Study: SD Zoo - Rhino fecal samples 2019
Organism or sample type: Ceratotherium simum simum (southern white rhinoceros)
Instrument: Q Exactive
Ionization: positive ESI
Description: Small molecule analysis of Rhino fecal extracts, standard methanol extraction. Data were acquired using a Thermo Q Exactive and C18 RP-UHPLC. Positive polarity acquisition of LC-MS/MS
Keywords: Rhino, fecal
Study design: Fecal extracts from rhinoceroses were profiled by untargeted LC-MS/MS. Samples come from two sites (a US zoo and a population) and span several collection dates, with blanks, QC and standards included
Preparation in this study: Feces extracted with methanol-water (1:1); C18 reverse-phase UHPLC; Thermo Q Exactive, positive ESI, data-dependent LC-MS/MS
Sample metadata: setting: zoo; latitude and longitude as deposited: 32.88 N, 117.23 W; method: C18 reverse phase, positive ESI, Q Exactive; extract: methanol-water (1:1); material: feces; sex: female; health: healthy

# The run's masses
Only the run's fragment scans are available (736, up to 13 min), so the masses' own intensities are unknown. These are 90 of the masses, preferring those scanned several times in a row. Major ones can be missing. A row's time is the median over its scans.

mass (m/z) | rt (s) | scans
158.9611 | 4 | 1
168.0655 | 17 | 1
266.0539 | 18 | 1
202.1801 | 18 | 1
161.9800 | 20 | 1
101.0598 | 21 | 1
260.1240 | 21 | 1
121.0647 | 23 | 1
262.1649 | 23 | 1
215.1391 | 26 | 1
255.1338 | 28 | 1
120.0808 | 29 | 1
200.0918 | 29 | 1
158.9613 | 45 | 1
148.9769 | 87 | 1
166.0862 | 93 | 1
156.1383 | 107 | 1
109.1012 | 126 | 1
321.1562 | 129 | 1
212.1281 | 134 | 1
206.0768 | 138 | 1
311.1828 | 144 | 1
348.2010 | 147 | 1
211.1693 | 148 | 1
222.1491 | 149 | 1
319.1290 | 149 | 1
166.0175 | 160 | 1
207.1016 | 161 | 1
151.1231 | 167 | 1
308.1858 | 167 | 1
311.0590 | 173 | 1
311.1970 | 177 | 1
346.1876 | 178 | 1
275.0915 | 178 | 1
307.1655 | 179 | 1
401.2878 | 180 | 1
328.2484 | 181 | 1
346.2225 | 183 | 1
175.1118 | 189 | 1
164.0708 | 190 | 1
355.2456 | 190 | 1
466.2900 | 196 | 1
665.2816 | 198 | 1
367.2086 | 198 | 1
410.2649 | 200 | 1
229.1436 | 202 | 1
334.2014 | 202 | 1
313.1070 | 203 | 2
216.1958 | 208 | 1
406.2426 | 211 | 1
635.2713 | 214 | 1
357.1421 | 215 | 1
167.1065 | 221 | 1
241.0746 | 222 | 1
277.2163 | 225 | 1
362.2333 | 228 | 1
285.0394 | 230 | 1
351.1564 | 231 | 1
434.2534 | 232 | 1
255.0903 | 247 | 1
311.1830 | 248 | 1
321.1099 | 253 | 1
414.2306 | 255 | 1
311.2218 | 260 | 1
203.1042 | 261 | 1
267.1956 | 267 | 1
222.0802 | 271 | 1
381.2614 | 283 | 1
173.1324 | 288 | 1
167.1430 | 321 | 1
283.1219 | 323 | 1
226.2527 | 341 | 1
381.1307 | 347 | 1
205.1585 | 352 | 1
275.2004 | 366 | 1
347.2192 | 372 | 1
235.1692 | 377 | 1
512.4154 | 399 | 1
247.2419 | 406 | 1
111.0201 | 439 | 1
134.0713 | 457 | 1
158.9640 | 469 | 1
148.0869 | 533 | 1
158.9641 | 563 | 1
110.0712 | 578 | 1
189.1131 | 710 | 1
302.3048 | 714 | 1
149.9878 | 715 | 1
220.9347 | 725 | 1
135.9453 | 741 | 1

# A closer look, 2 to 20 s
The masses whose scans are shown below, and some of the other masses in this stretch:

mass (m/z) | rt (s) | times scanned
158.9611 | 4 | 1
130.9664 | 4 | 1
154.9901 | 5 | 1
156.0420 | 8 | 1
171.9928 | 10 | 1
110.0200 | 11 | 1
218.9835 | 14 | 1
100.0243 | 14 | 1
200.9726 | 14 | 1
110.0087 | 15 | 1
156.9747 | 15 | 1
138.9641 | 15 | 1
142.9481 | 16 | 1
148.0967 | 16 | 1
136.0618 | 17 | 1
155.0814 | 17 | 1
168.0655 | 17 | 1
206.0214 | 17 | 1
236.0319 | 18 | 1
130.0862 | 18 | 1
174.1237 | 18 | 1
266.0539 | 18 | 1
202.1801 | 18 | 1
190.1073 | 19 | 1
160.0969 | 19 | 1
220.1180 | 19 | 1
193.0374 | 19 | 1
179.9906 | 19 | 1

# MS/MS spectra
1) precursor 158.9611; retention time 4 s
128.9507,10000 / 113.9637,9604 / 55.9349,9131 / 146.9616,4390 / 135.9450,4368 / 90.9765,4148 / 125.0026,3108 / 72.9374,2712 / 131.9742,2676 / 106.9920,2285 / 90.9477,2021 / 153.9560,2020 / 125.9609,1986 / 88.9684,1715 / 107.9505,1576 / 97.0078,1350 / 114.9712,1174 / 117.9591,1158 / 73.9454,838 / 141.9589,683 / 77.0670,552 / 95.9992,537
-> Likely inorganic or metal-containing ion. Estimated probability 0.80.

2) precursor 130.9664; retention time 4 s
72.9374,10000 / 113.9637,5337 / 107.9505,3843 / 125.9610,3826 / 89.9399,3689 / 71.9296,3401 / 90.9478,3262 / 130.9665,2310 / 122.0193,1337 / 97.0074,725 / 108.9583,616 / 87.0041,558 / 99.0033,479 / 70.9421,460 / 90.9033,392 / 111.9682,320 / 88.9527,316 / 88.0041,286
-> Likely inorganic or metal-containing ion. Estimated probability 0.80.

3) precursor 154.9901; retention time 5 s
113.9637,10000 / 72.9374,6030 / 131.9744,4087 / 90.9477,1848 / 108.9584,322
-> Likely inorganic or metal-containing ion. Estimated probability 0.80.

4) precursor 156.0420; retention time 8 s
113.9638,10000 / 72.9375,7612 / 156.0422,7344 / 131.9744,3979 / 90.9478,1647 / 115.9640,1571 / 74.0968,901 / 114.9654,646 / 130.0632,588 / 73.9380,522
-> Likely inorganic or metal-containing ion. A better scan would help confirm this. Estimated probability 0.78.

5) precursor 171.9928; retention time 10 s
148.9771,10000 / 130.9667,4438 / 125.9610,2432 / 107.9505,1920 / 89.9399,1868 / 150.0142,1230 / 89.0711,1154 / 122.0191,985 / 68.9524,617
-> Likely inorganic or metal-containing ion. Estimated probability 0.80.

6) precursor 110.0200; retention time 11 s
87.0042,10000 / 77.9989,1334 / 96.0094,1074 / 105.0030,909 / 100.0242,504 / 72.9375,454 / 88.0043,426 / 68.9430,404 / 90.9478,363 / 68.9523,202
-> Likely inorganic or metal-containing ion. Estimated probability 0.92.

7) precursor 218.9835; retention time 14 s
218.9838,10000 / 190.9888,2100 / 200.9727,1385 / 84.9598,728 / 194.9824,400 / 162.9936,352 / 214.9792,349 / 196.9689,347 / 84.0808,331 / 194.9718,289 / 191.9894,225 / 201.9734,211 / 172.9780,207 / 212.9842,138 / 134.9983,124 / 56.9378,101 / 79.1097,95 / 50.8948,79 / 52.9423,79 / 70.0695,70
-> Best ion formula, uncertain: C7H4N2NaO3S+. The call may need more than this one scan. Estimated probability 0.69.
Peaks:
m/z 218.9838 C7H4N2NaO3S+ precursor
m/z 190.9888 C6H4N2NaO2S+ (loss of CO)
m/z 162.9936 C5H4N2NaOS+ (loss of C2O2)
m/z 134.9983 C4H4N2NaS+ (loss of C3O3)

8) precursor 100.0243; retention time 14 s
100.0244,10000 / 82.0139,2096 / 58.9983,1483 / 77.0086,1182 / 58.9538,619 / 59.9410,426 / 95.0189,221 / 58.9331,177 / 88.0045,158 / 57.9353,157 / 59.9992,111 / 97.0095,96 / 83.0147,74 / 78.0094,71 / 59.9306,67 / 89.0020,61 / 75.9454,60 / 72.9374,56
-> Reads as magnesium adduct ion (MgC2H6NO2+). Estimated probability 0.88.

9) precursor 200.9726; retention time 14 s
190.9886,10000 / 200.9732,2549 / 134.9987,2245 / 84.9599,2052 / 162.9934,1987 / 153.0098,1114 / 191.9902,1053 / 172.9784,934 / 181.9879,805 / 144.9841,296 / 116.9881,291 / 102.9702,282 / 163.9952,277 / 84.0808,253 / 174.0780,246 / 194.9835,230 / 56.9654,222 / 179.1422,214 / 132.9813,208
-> Reads as magnesium adduct ion (MgC8H3NO2S+). Estimated probability 0.62.

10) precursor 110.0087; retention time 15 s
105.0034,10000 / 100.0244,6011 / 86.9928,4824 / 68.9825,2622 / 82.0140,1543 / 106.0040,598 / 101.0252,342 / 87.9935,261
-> Reads as magnesium adduct ion (MgC3H4NO2+). Estimated probability 0.96.

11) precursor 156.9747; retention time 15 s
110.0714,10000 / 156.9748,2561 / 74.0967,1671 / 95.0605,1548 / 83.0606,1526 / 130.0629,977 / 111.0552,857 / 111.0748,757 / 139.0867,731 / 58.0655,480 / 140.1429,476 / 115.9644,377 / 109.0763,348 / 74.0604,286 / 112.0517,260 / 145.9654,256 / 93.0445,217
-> No confident formula. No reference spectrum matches.

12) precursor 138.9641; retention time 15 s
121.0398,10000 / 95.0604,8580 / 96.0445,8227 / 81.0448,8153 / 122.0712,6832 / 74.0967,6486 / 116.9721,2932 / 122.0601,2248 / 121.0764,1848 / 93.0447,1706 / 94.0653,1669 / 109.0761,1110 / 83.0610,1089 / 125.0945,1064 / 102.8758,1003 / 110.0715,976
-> No confident formula. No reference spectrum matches.

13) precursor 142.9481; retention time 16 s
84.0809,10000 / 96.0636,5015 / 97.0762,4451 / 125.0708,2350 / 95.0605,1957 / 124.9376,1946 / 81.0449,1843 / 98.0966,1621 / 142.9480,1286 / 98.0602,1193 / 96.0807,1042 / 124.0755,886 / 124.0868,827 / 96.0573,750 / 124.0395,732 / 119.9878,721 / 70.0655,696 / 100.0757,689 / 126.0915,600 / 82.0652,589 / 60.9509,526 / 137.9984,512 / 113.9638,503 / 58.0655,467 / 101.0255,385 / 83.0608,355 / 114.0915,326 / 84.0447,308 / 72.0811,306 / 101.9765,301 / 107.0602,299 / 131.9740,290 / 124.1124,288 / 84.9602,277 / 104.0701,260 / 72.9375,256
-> Mass differences fit H2O to 124.9376. No confident formula. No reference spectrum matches.

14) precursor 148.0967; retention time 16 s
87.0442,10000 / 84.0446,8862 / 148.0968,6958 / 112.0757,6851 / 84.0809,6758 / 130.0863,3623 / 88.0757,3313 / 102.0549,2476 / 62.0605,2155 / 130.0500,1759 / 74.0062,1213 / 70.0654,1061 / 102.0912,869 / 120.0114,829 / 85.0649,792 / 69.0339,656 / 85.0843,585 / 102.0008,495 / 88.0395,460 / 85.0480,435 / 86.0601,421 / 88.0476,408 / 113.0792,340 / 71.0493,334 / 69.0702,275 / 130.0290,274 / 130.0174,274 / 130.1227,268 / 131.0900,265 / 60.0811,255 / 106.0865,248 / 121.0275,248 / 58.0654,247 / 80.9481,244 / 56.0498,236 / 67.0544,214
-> Ion formula C6H14NO3+; adduct and structure open. Estimated probability 1.00.
Peaks:
m/z 148.0968 C6H14NO3+ precursor
m/z 130.0863 C6H12NO2+ (loss of H2O)
m/z 112.0757 C6H10NO+ (loss of 2 H2O)
m/z 102.0912 C5H12NO+ (loss of CH2O2)
m/z 102.0549 C4H8NO2+ (loss of C2H6O)
m/z 88.0757 C4H10NO+ (loss of C2H4O2)
m/z 88.0395 C3H6NO2+ (loss of C3H8O)
m/z 87.0442 C4H7O2+ (loss of C2H7NO)
m/z 86.0601 C4H8NO+ (loss of C2H6O2)
m/z 85.0649 C5H9O+ (loss of CH5NO2)
m/z 84.0809 C5H10N+ (loss of CH2O2 + H2O)
m/z 84.0446 C4H6NO+
m/z 70.0654 C4H8N+ (loss of C2H6O3)
m/z 69.0339 C4H5O+
m/z 62.0605 C2H8NO+ (loss of C4H6O2)

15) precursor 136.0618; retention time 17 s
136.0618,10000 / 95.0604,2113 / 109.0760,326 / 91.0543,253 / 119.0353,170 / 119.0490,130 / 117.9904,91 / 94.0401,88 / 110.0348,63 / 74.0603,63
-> Ion formula C5H6N5+; adduct and structure open.

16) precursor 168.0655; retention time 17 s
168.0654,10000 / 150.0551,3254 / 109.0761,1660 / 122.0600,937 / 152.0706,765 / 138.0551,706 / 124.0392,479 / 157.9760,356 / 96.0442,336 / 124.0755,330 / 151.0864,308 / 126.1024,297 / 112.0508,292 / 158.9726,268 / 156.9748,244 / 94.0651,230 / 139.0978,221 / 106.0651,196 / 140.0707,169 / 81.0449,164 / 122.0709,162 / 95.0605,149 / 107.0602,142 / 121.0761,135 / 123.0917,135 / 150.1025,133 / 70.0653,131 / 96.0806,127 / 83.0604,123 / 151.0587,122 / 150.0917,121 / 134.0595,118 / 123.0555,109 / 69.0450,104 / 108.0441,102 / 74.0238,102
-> Likely formula C8H9NO3 ([M+H]+, ion C8H10NO3+). Estimated probability 0.77.
Peaks:
m/z 168.0654 C8H10NO3+ precursor
m/z 150.0551 C8H8NO2+ (loss of H2O)
m/z 140.0707 C7H10NO2+ (loss of CO)
m/z 138.0551 C7H8NO2+ (loss of CH2O)
m/z 124.0755 C7H10NO+ (loss of CO2)
m/z 124.0392 C6H6NO2+ (loss of C2H4O)
m/z 122.0600 C7H8NO+ (loss of CH2O2)
m/z 106.0651 C7H8N+ (loss of CH2O3)
m/z 96.0442 C5H6NO+ (loss of C3H4O2)
m/z 94.0651 C6H8N+ (loss of C2H2O3)
m/z 70.0653 C4H8N+ (loss of C4H2O3)

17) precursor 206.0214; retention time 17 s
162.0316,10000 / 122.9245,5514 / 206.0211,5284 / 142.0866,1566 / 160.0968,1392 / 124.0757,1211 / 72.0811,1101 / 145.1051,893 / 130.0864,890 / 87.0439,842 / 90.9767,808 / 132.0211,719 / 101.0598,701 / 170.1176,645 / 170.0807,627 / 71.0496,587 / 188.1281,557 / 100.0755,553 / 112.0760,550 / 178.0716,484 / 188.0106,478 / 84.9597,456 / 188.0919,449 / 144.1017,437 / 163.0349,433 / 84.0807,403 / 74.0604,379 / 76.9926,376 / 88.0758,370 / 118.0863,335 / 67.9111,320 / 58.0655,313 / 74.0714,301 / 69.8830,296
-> Appears at about the same time as scan 16, and together they fit one molecule, C8H9NO3, as [M+H]+ there and [M+K]+ here. So this ion is probably C8H9KNO3+.

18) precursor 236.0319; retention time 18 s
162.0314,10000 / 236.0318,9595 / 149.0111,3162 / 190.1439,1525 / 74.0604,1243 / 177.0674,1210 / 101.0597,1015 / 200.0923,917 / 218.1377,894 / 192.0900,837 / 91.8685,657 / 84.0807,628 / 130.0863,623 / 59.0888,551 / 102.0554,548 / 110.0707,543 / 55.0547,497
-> Mass differences fit C2H2O3 to 162.0314. Tentative formulas, best first: C7H11NO6P+ 0.66. The first would be C7H10NO6P as [M+H]+. Assuming C7H11NO6P+: peaks explained: 162.0314 C5H9NO3P+, 102.0554 C4H8NO2+, 101.0597 C5H9O2+, 84.0807 C5H10N+, 74.0604 C3H8NO+, 55.0547 C4H7+. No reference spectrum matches.

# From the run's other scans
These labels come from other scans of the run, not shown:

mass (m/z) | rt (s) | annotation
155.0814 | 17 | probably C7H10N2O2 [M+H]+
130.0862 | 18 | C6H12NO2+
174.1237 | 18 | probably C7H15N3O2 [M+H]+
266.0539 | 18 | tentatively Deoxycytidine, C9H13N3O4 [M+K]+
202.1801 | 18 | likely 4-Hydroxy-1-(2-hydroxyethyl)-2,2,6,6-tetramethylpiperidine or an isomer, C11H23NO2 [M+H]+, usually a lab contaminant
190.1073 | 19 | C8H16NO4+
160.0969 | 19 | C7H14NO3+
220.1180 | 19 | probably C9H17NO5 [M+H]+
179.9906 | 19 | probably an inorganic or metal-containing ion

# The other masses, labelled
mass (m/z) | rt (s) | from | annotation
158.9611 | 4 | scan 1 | probably an inorganic or metal-containing ion
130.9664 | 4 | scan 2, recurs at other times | probably an inorganic or metal-containing ion (perhaps background, or a peak's tail)
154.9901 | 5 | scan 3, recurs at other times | probably an inorganic or metal-containing ion (perhaps background, or a peak's tail)
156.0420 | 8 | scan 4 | probably an inorganic or metal-containing ion
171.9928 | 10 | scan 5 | probably an inorganic or metal-containing ion
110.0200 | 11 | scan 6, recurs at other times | probably an inorganic or metal-containing ion (perhaps background, or a peak's tail)
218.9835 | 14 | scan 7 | tentatively C7H4N2NaO3S+
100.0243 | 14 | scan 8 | probably a magnesium adduct ion
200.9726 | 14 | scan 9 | probably a magnesium adduct ion
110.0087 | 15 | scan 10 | probably a magnesium adduct ion
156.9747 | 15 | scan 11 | unassigned
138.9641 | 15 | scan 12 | unassigned
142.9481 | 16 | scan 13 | unassigned
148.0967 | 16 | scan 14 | C6H14NO3+
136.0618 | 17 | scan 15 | probably C5H6N5+
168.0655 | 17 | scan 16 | probably C8H9NO3 [M+H]+
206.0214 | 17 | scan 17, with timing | probably [M+K]+ of the molecule that gives 168.0655 (C8H9NO3)
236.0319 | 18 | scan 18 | unassigned
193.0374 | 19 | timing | probably [M+K]+ of the molecule that gives 155.0814 (C7H10N2O2)

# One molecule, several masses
- At 17 s, 2 masses probably come from one molecule, C7H10N2O2: 155.0814 [M+H]+ and 193.0374 [M+K]+.
- At 17 s, 2 masses probably come from one molecule, C8H9NO3: 168.0655 [M+H]+ and 206.0214 [M+K]+.